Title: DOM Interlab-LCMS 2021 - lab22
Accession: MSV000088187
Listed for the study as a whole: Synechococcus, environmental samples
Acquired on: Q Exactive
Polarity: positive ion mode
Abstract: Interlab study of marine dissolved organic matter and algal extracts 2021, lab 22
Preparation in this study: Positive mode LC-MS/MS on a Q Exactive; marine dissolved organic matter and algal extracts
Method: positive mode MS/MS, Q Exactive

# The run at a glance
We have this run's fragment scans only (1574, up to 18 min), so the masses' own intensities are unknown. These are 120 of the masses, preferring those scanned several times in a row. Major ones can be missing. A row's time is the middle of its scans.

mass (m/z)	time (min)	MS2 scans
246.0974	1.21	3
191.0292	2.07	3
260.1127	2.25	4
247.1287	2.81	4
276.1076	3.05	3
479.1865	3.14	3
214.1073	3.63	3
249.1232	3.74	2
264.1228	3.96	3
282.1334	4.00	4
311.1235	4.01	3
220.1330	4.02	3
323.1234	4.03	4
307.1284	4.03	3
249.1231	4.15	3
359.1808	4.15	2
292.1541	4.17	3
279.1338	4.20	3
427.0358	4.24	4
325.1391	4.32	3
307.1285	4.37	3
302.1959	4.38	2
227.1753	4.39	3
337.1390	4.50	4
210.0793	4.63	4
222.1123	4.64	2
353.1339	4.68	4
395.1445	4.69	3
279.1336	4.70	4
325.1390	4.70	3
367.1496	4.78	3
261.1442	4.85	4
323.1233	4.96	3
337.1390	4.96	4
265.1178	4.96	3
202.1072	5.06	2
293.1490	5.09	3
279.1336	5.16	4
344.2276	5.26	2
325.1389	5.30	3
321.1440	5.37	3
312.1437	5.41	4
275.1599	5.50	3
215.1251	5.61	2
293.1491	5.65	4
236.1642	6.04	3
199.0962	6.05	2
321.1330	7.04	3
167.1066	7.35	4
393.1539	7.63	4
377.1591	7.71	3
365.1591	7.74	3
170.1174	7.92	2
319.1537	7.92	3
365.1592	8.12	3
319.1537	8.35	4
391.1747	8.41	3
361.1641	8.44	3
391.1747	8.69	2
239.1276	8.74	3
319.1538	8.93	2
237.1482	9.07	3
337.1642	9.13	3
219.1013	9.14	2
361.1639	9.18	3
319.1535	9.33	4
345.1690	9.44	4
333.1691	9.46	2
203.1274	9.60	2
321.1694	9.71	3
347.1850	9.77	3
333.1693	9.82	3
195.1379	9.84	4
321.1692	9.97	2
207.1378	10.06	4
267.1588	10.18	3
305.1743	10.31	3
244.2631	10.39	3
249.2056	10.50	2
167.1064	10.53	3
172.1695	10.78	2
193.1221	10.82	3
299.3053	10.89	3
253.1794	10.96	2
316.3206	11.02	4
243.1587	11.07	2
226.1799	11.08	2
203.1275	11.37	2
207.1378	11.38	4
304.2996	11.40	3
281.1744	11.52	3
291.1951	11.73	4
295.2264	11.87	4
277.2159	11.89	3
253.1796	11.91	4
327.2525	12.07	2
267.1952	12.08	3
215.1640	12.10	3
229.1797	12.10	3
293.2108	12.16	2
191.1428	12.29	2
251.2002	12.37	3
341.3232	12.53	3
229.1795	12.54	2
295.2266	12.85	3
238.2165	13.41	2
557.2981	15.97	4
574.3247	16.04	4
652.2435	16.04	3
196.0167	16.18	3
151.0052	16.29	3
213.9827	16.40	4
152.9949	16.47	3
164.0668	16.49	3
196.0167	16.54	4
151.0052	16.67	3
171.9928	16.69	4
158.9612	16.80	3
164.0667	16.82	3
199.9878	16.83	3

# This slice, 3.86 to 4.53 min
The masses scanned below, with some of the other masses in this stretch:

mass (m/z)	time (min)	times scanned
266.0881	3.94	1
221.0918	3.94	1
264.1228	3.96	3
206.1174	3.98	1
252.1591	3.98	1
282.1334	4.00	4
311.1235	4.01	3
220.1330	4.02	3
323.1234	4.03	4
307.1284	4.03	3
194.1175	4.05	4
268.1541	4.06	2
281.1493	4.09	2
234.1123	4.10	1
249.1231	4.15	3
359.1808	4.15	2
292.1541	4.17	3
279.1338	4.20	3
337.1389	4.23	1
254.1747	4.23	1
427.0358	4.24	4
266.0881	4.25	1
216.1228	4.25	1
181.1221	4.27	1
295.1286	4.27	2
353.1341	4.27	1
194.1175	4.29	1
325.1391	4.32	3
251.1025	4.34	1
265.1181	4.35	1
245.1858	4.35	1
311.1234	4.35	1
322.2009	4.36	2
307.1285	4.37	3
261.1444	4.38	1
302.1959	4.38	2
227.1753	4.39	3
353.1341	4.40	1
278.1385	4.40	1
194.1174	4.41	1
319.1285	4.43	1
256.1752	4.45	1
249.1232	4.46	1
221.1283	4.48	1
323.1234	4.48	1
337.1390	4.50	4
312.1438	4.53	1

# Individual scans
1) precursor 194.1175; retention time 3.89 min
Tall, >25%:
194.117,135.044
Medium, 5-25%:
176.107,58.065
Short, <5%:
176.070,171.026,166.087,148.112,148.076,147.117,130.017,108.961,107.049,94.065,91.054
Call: The ion is C11H16NO2+. Confidence 1.00.
Peaks:
  194.117 = precursor
  176.107 = C11H14NO+ loss of H2O
  166.087 = C9H12NO2+ loss of C2H4
  148.076 = C9H10NO+ loss of C2H6O
  135.044 = C8H7O2+ loss of C3H9N
  107.049 = C7H7O+ loss of C4H9NO
  58.065 = C3H8N+

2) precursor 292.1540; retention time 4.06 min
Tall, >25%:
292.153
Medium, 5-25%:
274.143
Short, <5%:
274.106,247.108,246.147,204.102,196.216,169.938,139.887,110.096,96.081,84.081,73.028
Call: C16H22NO4+; most likely C16H21NO4 as [M+H]+. No structure assigned. Confidence 0.90.
Peaks:
  292.153 = precursor
  274.143 = C16H20NO3+ loss of H2O
  204.102 = C12H14NO2+ loss of C4H8O2
  110.096 = C7H12N+
  96.081 = C6H10N+
  84.081 = C5H10N+
  73.028 = C3H5O2+
Candidates for C16H21NO4 [M+H]+, with the chance of each:
  O=C1CC2CC3C(=O)C4(O)N5CCCC13C4(C2)C(O)CC5 (0.18)
  O=C1C=C2C(O)(CCCN3CCC4=CCC(O)CC423)CO1 (0.12)
  something else (0.70)

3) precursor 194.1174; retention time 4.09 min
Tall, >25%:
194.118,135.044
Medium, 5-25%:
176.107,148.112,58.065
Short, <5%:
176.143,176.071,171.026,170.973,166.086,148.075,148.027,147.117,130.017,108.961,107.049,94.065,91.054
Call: The ion is C11H16NO2+. Confidence 1.00.
Peaks:
  194.118 = precursor
  176.107 = C11H14NO+ loss of H2O
  166.086 = C9H12NO2+ loss of C2H4
  148.112 = C10H14N+ loss of CH2O2
  135.044 = C8H7O2+ loss of C3H9N
  107.049 = C7H7O+ loss of C4H9NO
  91.054 = C7H7+
  58.065 = C3H8N+

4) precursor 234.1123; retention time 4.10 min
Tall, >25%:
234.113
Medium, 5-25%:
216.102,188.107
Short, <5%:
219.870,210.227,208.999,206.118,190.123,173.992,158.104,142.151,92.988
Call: The ion is C13H16NO3+. Confidence 1.00.
Peaks:
  234.113 = precursor
  216.102 = C13H14NO2+ loss of H2O
  206.118 = C12H16NO2+ loss of CO
  190.123 = C12H16NO+ loss of CO2
  188.107 = C12H14NO+ loss of CH2O2

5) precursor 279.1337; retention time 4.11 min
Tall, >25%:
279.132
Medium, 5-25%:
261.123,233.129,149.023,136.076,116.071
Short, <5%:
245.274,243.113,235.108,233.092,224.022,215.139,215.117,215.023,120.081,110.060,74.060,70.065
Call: C14H19N2O4+; most likely C14H18N2O4 as [M+H]+. No structure assigned. Confidence 0.97. Class: Carboxylic acids and derivatives.
Peaks:
  279.132 = precursor
  261.123 = C14H17N2O3+ loss of H2O
  243.113 = C14H15N2O2+ loss of 2 H2O
  235.108 = C12H15N2O3+ loss of C2H4O
  233.129 = C13H17N2O2+ loss of CH2O2
  233.092 = C12H13N2O3+ loss of C2H6O
  215.117 = C13H15N2O+ loss of CH2O2 + H2O
  149.023 = C8H5O3+
  136.076 = C8H10NO+
  120.081 = C8H10N+
  116.071 = C5H10NO2+
  110.060 = C6H8NO+
  74.060 = C3H8NO+
  70.065 = C4H8N+
Candidates for C14H18N2O4 [M+H]+, with the chance of each:
  prolyltyrosine, O=C(O)C(Cc1ccc(O)cc1)NC(=O)C1CCCN1 (0.15)
  NC(C(=O)N1CCCC1C(=O)O)C(O)c1ccccc1 (in silico) (0.08)
  tyrosyl-proline, NC(Cc1ccc(O)cc1)C(=O)N1CCCC1C(=O)O (0.06)
  something else (0.71)

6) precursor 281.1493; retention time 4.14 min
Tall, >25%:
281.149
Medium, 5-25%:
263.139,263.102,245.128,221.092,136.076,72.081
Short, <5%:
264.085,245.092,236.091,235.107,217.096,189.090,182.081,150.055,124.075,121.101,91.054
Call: The ion is C14H21N2O4+. Confidence 1.00. Class: Carboxylic acids and derivatives.
Peaks:
  281.149 = precursor
  263.139 = C14H19N2O3+ loss of H2O
  245.128 = C14H17N2O2+ loss of 2 H2O
  236.091 = C12H14NO4+ loss of C2H7N
  235.107 = C12H15N2O3+ loss of C2H6O
  221.092 = C11H13N2O3+ loss of C3H8O
  217.096 = C12H13N2O2+
  189.090 = C12H13O2+ loss of C2H8N2O2
  182.081 = C9H12NO3+ loss of C5H9NO
  150.055 = C8H8NO2+
  136.076 = C8H10NO+
  124.075 = C7H10NO+
  121.101 = C9H13+
  91.054 = C7H7+
  72.081 = C4H10N+

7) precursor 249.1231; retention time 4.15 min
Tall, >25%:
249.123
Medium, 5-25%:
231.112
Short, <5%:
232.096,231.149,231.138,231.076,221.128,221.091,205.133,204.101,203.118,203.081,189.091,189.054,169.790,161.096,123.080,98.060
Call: The ion is C13H17N2O3+. Confidence 0.96.
Peaks:
  249.123 = precursor
  232.096 = C13H14NO3+ loss of NH3
  231.112 = C13H15N2O2+ loss of H2O
  221.128 = C12H17N2O2+ loss of CO
  205.133 = C12H17N2O+ loss of CO2
  203.118 = C12H15N2O+ loss of CH2O2
  203.081 = C11H11N2O2+ loss of C2H6O
  189.091 = C12H13O2+ loss of CH4N2O
  189.054 = C11H9O3+ loss of C2H8N2
  161.096 = C11H13O+ loss of C2H4N2O2
  123.080 = C8H11O+
  98.060 = C5H8NO+

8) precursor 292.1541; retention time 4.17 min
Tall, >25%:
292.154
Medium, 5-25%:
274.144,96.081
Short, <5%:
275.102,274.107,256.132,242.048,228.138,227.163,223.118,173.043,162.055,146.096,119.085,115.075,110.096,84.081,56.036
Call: C16H22NO4+; most likely C16H21NO4 as [M+H]+. No structure assigned. Confidence 0.92.
Peaks:
  292.154 = precursor
  274.144 = C16H20NO3+ loss of H2O
  256.132 = C16H18NO2+ loss of 2 H2O
  228.138 = C15H18NO+ loss of CH2O2 + H2O
  119.085 = C9H11+
  110.096 = C7H12N+
  96.081 = C6H10N+
Candidates for C16H21NO4 [M+H]+, with the chance of each:
  O=C1CC2CC3C(=O)C4(O)N5CCCC13C4(C2)C(O)CC5 (0.18)
  O=C1C=C2C(O)(CCCN3CCC4=CCC(O)CC423)CO1 (0.12)
  something else (0.70)

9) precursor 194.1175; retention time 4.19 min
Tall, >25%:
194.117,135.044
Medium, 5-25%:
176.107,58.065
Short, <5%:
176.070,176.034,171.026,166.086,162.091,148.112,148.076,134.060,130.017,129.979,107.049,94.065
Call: The ion is C11H16NO2+. Confidence 1.00.
Peaks:
  194.117 = precursor
  176.107 = C11H14NO+ loss of H2O
  166.086 = C9H12NO2+ loss of C2H4
  148.112 = C10H14N+ loss of CH2O2
  135.044 = C8H7O2+ loss of C3H9N
  107.049 = C7H7O+ loss of C4H9NO
  58.065 = C3H8N+

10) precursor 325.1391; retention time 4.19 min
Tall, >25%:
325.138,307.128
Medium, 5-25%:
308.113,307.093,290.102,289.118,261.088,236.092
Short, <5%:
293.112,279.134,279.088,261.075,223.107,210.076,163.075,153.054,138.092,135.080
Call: The ion is C15H21N2O6+. Confidence 0.95.
Peaks:
  325.138 = precursor
  308.113 = C15H18NO6+ loss of NH3
  307.128 = C15H19N2O5+ loss of H2O
  293.112 = C14H17N2O5+ loss of CH4O
  290.102 = C15H16NO5+ loss of H2O + NH3
  289.118 = C15H17N2O4+ loss of 2 H2O
  279.134 = C14H19N2O4+ loss of CH2O2
  261.088 = C13H13N2O4+
  261.075 = C14H13O5+
  236.092 = C12H14NO4+ loss of C3H7NO2
  223.107 = C11H15N2O3+
  210.076 = C10H12NO4+
  163.075 = C10H11O2+
  153.054 = C8H9O3+
  138.092 = C8H12NO+
  135.080 = C9H11O+

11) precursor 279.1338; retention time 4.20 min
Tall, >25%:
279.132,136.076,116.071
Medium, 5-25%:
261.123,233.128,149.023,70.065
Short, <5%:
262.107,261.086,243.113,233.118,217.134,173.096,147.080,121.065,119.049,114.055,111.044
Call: C14H19N2O4+; most likely C14H18N2O4 as [M+H]+. No structure assigned. Confidence 0.95. Class: Carboxylic acids and derivatives.
Peaks:
  279.132 = precursor
  262.107 = C14H16NO4+ loss of NH3
  261.123 = C14H17N2O3+ loss of H2O
  243.113 = C14H15N2O2+ loss of 2 H2O
  233.128 = C13H17N2O2+ loss of CH2O2
  149.023 = C8H5O3+
  147.080 = C10H11O+
  136.076 = C8H10NO+
  116.071 = C5H10NO2+
  114.055 = C5H8NO2+
  111.044 = C6H7O2+
  70.065 = C4H8N+

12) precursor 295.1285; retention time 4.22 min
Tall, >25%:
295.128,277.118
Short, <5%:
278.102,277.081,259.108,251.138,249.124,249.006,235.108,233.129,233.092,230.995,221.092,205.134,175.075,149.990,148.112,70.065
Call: The ion is C14H19N2O5+. Confidence 0.99. Class: Carboxylic acids and derivatives.
Peaks:
  295.128 = precursor
  278.102 = C14H16NO5+ loss of NH3
  277.118 = C14H17N2O4+ loss of H2O
  259.108 = C14H15N2O3+ loss of 2 H2O
  251.138 = C13H19N2O3+ loss of CO2
  249.124 = C13H17N2O3+ loss of CH2O2
  235.108 = C12H15N2O3+ loss of C2H4O2
  233.129 = C13H17N2O2+ loss of CH2O3
  233.092 = C12H13N2O3+ loss of C2H6O2
  221.092 = C11H13N2O3+ loss of C3H6O2
  205.134 = C12H17N2O+ loss of C2H2O4
  175.075 = C11H11O2+
  148.112 = C10H14N+
  70.065 = C4H8N+
Candidates for C14H18N2O5 [M+H]+, with the chance of each:
  Aspartame, COC(=O)C(Cc1ccccc1)NC(=O)C(N)CC(=O)O (0.05)
  CC(=O)CCCN=CC=C1C=C(C(=O)O)NC(C(=O)O)C1 (in silico) (0.04)
  O=C(O)C1=NC(C(=O)O)CC(C=CN2CCCC2CO)=C1 (in silico) (0.03)
  something else (0.88)

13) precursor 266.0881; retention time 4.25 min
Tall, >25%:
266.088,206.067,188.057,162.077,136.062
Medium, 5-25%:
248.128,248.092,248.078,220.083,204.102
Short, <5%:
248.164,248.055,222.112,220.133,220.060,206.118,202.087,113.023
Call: C10H12N5O4+; most likely C10H11N5O4 as [M+H]+. No structure assigned. Confidence 0.89. Class: Carboxylic acids and derivatives.
Peaks:
  266.088 = precursor
  248.078 = C10H10N5O3+ loss of H2O
  220.083 = C9H10N5O2+ loss of CH2O2
  206.067 = C8H8N5O2+ loss of C2H4O2
  188.057 = C8H6N5O+ loss of C2H6O3
  162.077 = C7H8N5+
  136.062 = C5H6N5+
  113.023 = C5H5O3+

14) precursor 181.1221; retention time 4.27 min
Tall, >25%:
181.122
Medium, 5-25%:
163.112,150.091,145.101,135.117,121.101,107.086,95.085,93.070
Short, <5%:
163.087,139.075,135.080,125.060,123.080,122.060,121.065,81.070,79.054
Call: C11H16O2, [M+H]+: Dihydroactinidiolide or an isomer (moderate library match). CC1(C)CCCC2(C)OC(=O)C=C12. Compound class: Organoheterocyclic compounds > Benzofurans.
Peaks:
  181.122 = precursor
  163.112 = C11H15O+ loss of H2O
  145.101 = C11H13+ loss of 2 H2O
  139.075 = C8H11O2+ loss of C3H6
  135.117 = C10H15+ loss of CH2O2
  125.060 = C7H9O2+ loss of C4H8
  123.080 = C8H11O+ loss of C3H6O
  121.101 = C9H13+ loss of C2H4O2
  121.065 = C8H9O+ loss of C3H8O
  107.086 = C8H11+ loss of C3H6O2
  95.085 = C7H11+ loss of C4H6O2
  93.070 = C7H9+ loss of C4H8O2
  81.070 = C6H9+
  79.054 = C6H7+

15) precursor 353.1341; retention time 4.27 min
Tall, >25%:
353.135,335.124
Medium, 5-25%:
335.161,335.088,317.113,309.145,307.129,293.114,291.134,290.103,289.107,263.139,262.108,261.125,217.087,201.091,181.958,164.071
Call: C16H21N2O7+; most likely C16H20N2O7 as [M+H]+. No structure assigned. Confidence 0.80.
Peaks:
  353.135 = precursor
  335.124 = C16H19N2O6+ loss of H2O
  317.113 = C16H17N2O5+ loss of 2 H2O
  309.145 = C15H21N2O5+ loss of CO2
  307.129 = C15H19N2O5+ loss of CH2O2
  291.134 = C15H19N2O4+ loss of CH2O3
  290.103 = C15H16NO5+ loss of CH5NO2
  263.139 = C14H19N2O3+ loss of C2H2O4
  262.108 = C14H16NO4+ loss of C2H5NO3
  217.087 = C13H13O3+
  201.091 = C13H13O2+
  164.071 = C9H10NO2+

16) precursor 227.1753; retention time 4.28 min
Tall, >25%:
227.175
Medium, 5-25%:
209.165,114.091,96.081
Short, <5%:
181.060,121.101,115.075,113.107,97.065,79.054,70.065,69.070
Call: The ion is C12H23N2O2+. Confidence 0.99.
Peaks:
  227.175 = precursor
  209.165 = C12H21N2O+ loss of H2O
  121.101 = C9H13+
  115.075 = C6H11O2+
  114.091 = C6H12NO+
  113.107 = C6H13N2+
  97.065 = C6H9O+
  96.081 = C6H10N+
  79.054 = C6H7+
  69.070 = C5H9+

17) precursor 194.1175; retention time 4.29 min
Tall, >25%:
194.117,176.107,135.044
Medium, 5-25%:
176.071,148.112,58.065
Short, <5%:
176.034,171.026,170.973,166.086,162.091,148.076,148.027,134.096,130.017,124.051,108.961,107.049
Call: C11H16NO2+; most likely C11H15NO2 as [M+H]+. No structure assigned. Confidence 0.89.
Peaks:
  194.117 = precursor
  176.107 = C11H14NO+ loss of H2O
  166.086 = C9H12NO2+ loss of C2H4
  162.091 = C10H12NO+ loss of CH4O
  148.112 = C10H14N+ loss of CH2O2
  148.076 = C9H10NO+ loss of C2H6O
  135.044 = C8H7O2+ loss of C3H9N
  134.096 = C9H12N+ loss of C2H4O2
  58.065 = C3H8N+

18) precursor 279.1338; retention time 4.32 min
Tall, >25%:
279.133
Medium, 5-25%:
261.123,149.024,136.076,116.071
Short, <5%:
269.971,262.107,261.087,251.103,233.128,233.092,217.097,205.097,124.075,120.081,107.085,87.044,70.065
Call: The ion is C14H19N2O4+. Confidence 1.00. Class: Carboxylic acids and derivatives.
Peaks:
  279.133 = precursor
  262.107 = C14H16NO4+ loss of NH3
  261.123 = C14H17N2O3+ loss of H2O
  251.103 = C12H15N2O4+ loss of C2H4
  233.128 = C13H17N2O2+ loss of CH2O2
  233.092 = C12H13N2O3+ loss of C2H6O
  217.097 = C12H13N2O2+ loss of C2H6O2
  205.097 = C11H13N2O2+ loss of C3H6O2
  149.024 = C8H5O3+
  136.076 = C8H10NO+
  124.075 = C7H10NO+
  120.081 = C8H10N+
  116.071 = C5H10NO2+
  107.085 = C8H11+
  87.044 = C4H7O2+
  70.065 = C4H8N+

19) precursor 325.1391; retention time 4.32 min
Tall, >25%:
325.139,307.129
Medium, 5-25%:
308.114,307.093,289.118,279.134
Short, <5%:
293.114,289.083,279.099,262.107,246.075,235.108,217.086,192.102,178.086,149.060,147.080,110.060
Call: The ion is C15H21N2O6+. Confidence 0.97.
Peaks:
  325.139 = precursor
  307.129 = C15H19N2O5+ loss of H2O
  293.114 = C14H17N2O5+ loss of CH4O
  289.118 = C15H17N2O4+ loss of 2 H2O
  279.134 = C14H19N2O4+ loss of CH2O2
  262.107 = C14H16NO4+ loss of CH5NO2
  246.075 = C13H12NO4+
  235.108 = C12H15N2O3+ loss of C3H6O3
  217.086 = C13H13O3+
  192.102 = C11H14NO2+
  178.086 = C10H12NO2+
  149.060 = C9H9O2+
  147.080 = C10H11O+
  110.060 = C6H8NO+

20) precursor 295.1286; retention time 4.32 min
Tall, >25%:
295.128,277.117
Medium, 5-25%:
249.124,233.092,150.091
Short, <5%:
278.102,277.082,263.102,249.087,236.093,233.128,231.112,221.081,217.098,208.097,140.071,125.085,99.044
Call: C14H19N2O5+; most likely C14H18N2O5 as [M+H]+. No structure assigned. Confidence 0.84.
Peaks:
  295.128 = precursor
  278.102 = C14H16NO5+ loss of NH3
  277.117 = C14H17N2O4+ loss of H2O
  263.102 = C13H15N2O4+ loss of CH4O
  249.124 = C13H17N2O3+ loss of CH2O2
  249.087 = C12H13N2O4+ loss of C2H6O
  236.093 = C12H14NO4+ loss of C2H5NO
  233.128 = C13H17N2O2+ loss of CH2O3
  233.092 = C12H13N2O3+ loss of C2H6O2
  231.112 = C13H15N2O2+ loss of CH2O2 + H2O
  221.081 = C12H13O4+ loss of C2H6N2O
  217.098 = C12H13N2O2+ loss of C2H6O3
  208.097 = C11H14NO3+ loss of C3H5NO2
  150.091 = C9H12NO+
  140.071 = C7H10NO2+
  99.044 = C5H7O2+
Candidates for C14H18N2O5 [M+H]+, with the chance of each:
  NC(=O)CCC(NC(Cc1ccccc1)C(=O)O)C(=O)O (0.20)
  Aspartame, COC(=O)C(Cc1ccccc1)NC(=O)C(N)CC(=O)O (0.04)
  something else (0.76)

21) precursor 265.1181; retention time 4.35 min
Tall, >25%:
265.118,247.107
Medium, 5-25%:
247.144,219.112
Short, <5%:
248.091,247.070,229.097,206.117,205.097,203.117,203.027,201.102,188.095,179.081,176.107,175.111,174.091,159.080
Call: The ion is C13H17N2O4+. Confidence 1.00.
Peaks:
  265.118 = precursor
  247.107 = C13H15N2O3+ loss of H2O
  219.112 = C12H15N2O2+ loss of CH2O2
  206.117 = C12H16NO2+ loss of CHNO2
  203.117 = C12H15N2O+ loss of CH2O3

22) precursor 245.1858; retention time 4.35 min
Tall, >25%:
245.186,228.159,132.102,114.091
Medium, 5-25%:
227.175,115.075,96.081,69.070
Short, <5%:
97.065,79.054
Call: [M+H]+ of C12H24N2O3, probably N-(6-aminohexanoyl)-6-aminohexanoic acid, NCCCCCC(=O)NCCCCCC(=O)O. Confidence 0.74. Class: Fatty Acyls.
Peaks:
  245.186 = precursor
  228.159 = C12H22NO3+ loss of NH3
  227.175 = C12H23N2O2+ loss of H2O
  132.102 = C6H14NO2+ from *NCCCCCC(=O)O
  115.075 = C6H11O2+ from *CCCCCC(=O)O
  114.091 = C6H12NO+ from *C(=O)CCCCCN
  96.081 = C6H10N+
  69.070 = C5H9+
Candidates for C12H24N2O3 [M+H]+, with the chance of each:
  N-(6-aminohexanoyl)-6-aminohexanoic acid, NCCCCCC(=O)NCCCCCC(=O)O (0.74)
  something else (0.26)

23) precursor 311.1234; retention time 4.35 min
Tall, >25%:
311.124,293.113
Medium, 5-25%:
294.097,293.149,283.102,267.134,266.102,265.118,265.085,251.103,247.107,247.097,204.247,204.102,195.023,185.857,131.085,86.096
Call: C14H19N2O6+; most likely C14H18N2O6 as [M+H]+. No structure assigned. Confidence 0.72.
Peaks:
  311.124 = precursor
  294.097 = C14H16NO6+ loss of NH3
  293.113 = C14H17N2O5+ loss of H2O
  267.134 = C13H19N2O4+ loss of CO2
  266.102 = C13H16NO5+ loss of CH3NO
  265.118 = C13H17N2O4+ loss of CH2O2
  251.103 = C12H15N2O4+ loss of C2H4O2
  247.107 = C13H15N2O3+ loss of CH2O2 + H2O
  204.102 = C12H14NO2+
  131.085 = C10H11+
  86.096 = C5H12N+

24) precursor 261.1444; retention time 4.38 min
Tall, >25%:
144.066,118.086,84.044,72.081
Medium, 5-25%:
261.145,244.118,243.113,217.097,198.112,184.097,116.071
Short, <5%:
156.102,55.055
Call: C11H21N2O5+; most likely C11H20N2O5 as [M+H]+. No structure assigned. Confidence 0.98. Class: Carboxylic acids and derivatives.
Peaks:
  261.145 = precursor
  244.118 = C11H18NO5+ loss of NH3
  198.112 = C10H16NO3+ loss of CH5NO2
  184.097 = C9H14NO3+ loss of C2H7NO2
  156.102 = C8H14NO2+
  144.066 = C6H10NO3+
  118.086 = C5H12NO2+
  116.071 = C5H10NO2+
  84.044 = C4H6NO+
  72.081 = C4H10N+
Candidates for C11H20N2O5 [M+H]+, with the chance of each:
  COC(=O)C(N)CCC(=O)NC(C(=O)O)C(C)C (in silico) (0.12)
  something else (0.88)

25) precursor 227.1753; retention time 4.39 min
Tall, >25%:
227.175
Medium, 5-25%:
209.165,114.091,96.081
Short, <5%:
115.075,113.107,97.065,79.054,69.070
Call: Comes out with scan 22, and together they fit one molecule, C12H24N2O3, as [M+H]+ there and [M+H-H2O]+ here. So this ion is probably C12H23N2O2+.
Peaks:
  227.175 = precursor
  209.165 = C12H21N2O+ loss of H2O
  115.075 = C6H11O2+
  114.091 = C6H12NO+
  113.107 = C6H13N2+
  97.065 = C6H9O+
  96.081 = C6H10N+
  79.054 = C6H7+
  69.070 = C5H9+

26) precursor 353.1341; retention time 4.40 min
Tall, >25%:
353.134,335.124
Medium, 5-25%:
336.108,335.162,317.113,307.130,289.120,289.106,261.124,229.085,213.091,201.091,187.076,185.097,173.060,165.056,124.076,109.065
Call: The ion is C16H21N2O7+. Confidence 0.91.
Peaks:
  353.134 = precursor
  336.108 = C16H18NO7+ loss of NH3
  335.124 = C16H19N2O6+ loss of H2O
  317.113 = C16H17N2O5+ loss of 2 H2O
  261.124 = C14H17N2O3+ loss of C2H4O4
  229.085 = C14H13O3+
  213.091 = C14H13O2+
  201.091 = C13H13O2+
  187.076 = C12H11O2+
  185.097 = C13H13O+
  173.060 = C11H9O2+
  165.056 = C9H9O3+
  124.076 = C7H10NO+
  109.065 = C7H9O+

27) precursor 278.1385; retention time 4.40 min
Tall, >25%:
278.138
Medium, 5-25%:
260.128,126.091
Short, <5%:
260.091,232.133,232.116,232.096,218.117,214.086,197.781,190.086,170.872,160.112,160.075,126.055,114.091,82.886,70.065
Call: C15H20NO4+; most likely C15H19NO4 as [M+H]+. No structure assigned. Confidence 0.77.
Peaks:
  278.138 = precursor
  260.128 = C15H18NO3+ loss of H2O
  232.133 = C14H18NO2+ loss of CH2O2
  232.096 = C13H14NO3+ loss of C2H6O
  218.117 = C13H16NO2+ loss of C2H4O2
  214.086 = C13H12NO2+
  190.086 = C11H12NO2+ loss of C4H8O2
  160.112 = C11H14N+
  160.075 = C10H10NO+
  126.091 = C7H12NO+
  126.055 = C6H8NO2+
  114.091 = C6H12NO+
  70.065 = C4H8N+

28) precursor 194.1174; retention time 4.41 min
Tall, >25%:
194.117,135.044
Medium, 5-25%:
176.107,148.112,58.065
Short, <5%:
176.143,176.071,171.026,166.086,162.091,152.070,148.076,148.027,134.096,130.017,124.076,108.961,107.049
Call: C11H16NO2+; most likely C11H15NO2 as [M+H]+. No structure assigned. Confidence 0.89.
Peaks:
  194.117 = precursor
  176.107 = C11H14NO+ loss of H2O
  166.086 = C9H12NO2+ loss of C2H4
  162.091 = C10H12NO+ loss of CH4O
  148.112 = C10H14N+ loss of CH2O2
  148.076 = C9H10NO+ loss of C2H6O
  135.044 = C8H7O2+ loss of C3H9N
  107.049 = C7H7O+ loss of C4H9NO
  58.065 = C3H8N+

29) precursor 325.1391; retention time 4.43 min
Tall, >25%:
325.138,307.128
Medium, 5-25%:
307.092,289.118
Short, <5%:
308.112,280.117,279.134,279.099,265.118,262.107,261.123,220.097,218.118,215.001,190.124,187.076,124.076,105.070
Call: The ion is C15H21N2O6+. Confidence 0.97.
Peaks:
  325.138 = precursor
  308.112 = C15H18NO6+ loss of NH3
  307.128 = C15H19N2O5+ loss of H2O
  289.118 = C15H17N2O4+ loss of 2 H2O
  280.117 = C14H18NO5+ loss of CH3NO
  279.134 = C14H19N2O4+ loss of CH2O2
  265.118 = C13H17N2O4+ loss of C2H4O2
  262.107 = C14H16NO4+ loss of CH5NO2
  261.123 = C14H17N2O3+ loss of CH2O2 + H2O
  220.097 = C12H14NO3+
  218.118 = C13H16NO2+
  187.076 = C12H11O2+
  124.076 = C7H10NO+
  105.070 = C8H9+

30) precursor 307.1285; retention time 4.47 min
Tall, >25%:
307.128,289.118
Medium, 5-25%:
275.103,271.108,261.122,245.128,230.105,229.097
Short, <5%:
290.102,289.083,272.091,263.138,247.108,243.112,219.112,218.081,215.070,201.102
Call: The ion is C15H19N2O5+. Confidence 1.00.
Peaks:
  307.128 = precursor
  289.118 = C15H17N2O4+ loss of H2O
  275.103 = C14H15N2O4+ loss of CH4O
  271.108 = C15H15N2O3+ loss of 2 H2O
  261.122 = C14H17N2O3+ loss of CH2O2
  245.128 = C14H17N2O2+ loss of CH2O3
  243.112 = C14H15N2O2+ loss of CH2O2 + H2O
  230.105 = C13H14N2O2+•
  229.097 = C13H13N2O2+ loss of C2H6O3

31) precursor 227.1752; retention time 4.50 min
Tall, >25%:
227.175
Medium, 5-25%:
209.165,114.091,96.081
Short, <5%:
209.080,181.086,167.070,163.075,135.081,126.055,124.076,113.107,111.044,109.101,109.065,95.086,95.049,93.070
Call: Comes out with scan 22, and together they fit one molecule, C12H24N2O3, as [M+H]+ there and [M+H-H2O]+ here. The ion is then C12H23N2O2+.
Peaks:
  227.175 = precursor
  209.165 = C12H21N2O+ loss of H2O
  135.081 = C9H11O+
  126.055 = C6H8NO2+
  124.076 = C7H10NO+
  114.091 = C6H12NO+
  113.107 = C6H13N2+
  111.044 = C6H7O2+
  109.101 = C8H13+
  109.065 = C7H9O+
  96.081 = C6H10N+
  95.086 = C7H11+
  95.049 = C6H7O+
  93.070 = C7H9+

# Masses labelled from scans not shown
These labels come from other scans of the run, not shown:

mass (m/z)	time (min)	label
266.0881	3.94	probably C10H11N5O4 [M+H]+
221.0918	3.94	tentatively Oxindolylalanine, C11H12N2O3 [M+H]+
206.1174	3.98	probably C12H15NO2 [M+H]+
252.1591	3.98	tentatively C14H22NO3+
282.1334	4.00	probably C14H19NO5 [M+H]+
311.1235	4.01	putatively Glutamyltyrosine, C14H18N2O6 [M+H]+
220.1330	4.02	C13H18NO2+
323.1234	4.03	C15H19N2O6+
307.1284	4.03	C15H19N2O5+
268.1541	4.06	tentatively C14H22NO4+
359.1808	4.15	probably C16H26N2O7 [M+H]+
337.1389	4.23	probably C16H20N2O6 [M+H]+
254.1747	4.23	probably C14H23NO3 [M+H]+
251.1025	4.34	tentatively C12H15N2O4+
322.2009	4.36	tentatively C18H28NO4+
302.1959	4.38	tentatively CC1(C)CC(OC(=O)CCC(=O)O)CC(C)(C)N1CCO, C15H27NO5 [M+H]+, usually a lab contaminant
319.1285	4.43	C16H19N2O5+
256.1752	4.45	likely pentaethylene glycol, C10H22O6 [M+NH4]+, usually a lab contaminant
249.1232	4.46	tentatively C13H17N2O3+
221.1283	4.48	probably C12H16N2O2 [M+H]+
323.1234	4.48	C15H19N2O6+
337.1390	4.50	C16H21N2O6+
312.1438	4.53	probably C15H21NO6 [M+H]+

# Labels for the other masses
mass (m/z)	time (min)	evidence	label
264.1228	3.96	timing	probably [M+H-H2O]+ of the molecule that gives 282.1334 (C14H19NO5)
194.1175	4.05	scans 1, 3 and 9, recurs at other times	C11H16NO2+ (perhaps background, or a peak's tail)
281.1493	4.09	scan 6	C14H21N2O4+
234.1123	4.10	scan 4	C13H16NO3+
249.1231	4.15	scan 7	C13H17N2O3+
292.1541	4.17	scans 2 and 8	probably C16H21NO4 [M+H]+
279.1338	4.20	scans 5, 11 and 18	probably C14H18N2O4 [M+H]+
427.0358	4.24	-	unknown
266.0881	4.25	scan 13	probably C10H11N5O4 [M+H]+
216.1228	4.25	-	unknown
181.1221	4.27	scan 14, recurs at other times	tentatively Dihydroactinidiolide or an isomer, C11H16O2 [M+H]+ (perhaps background, or a peak's tail)
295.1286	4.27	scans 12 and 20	probably C14H18N2O5 [M+H]+
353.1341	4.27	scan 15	probably C16H20N2O7 [M+H]+
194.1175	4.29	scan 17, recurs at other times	probably C11H15NO2 [M+H]+ (perhaps background, or a peak's tail)
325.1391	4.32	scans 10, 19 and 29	C15H21N2O6+
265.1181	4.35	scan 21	C13H17N2O4+
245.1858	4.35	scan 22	likely N-(6-aminohexanoyl)-6-aminohexanoic acid, C12H24N2O3 [M+H]+, usually a lab contaminant
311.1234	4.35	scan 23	probably C14H18N2O6 [M+H]+
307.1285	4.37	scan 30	C15H19N2O5+
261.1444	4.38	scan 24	probably C11H20N2O5 [M+H]+
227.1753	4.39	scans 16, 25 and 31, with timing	probably [M+H-H2O]+ of the molecule that gives 245.1858 (likely N-(6-aminohexanoyl)-6-aminohexanoic acid), usually a lab contaminant
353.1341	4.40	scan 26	C16H21N2O7+
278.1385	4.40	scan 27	probably C15H19NO4 [M+H]+
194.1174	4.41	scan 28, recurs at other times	probably C11H15NO2 [M+H]+ (perhaps background, or a peak's tail)

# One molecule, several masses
- At 4.00 min, 2 masses probably come from one molecule, C14H19NO5: 282.1334 [M+H]+ and 264.1228 [M+H-H2O]+.
- At 4.35 min, 2 masses probably come from one molecule, likely N-(6-aminohexanoyl)-6-aminohexanoic acid (C12H24N2O3), usually a lab contaminant: 245.1858 [M+H]+ and 227.1753 [M+H-H2O]+.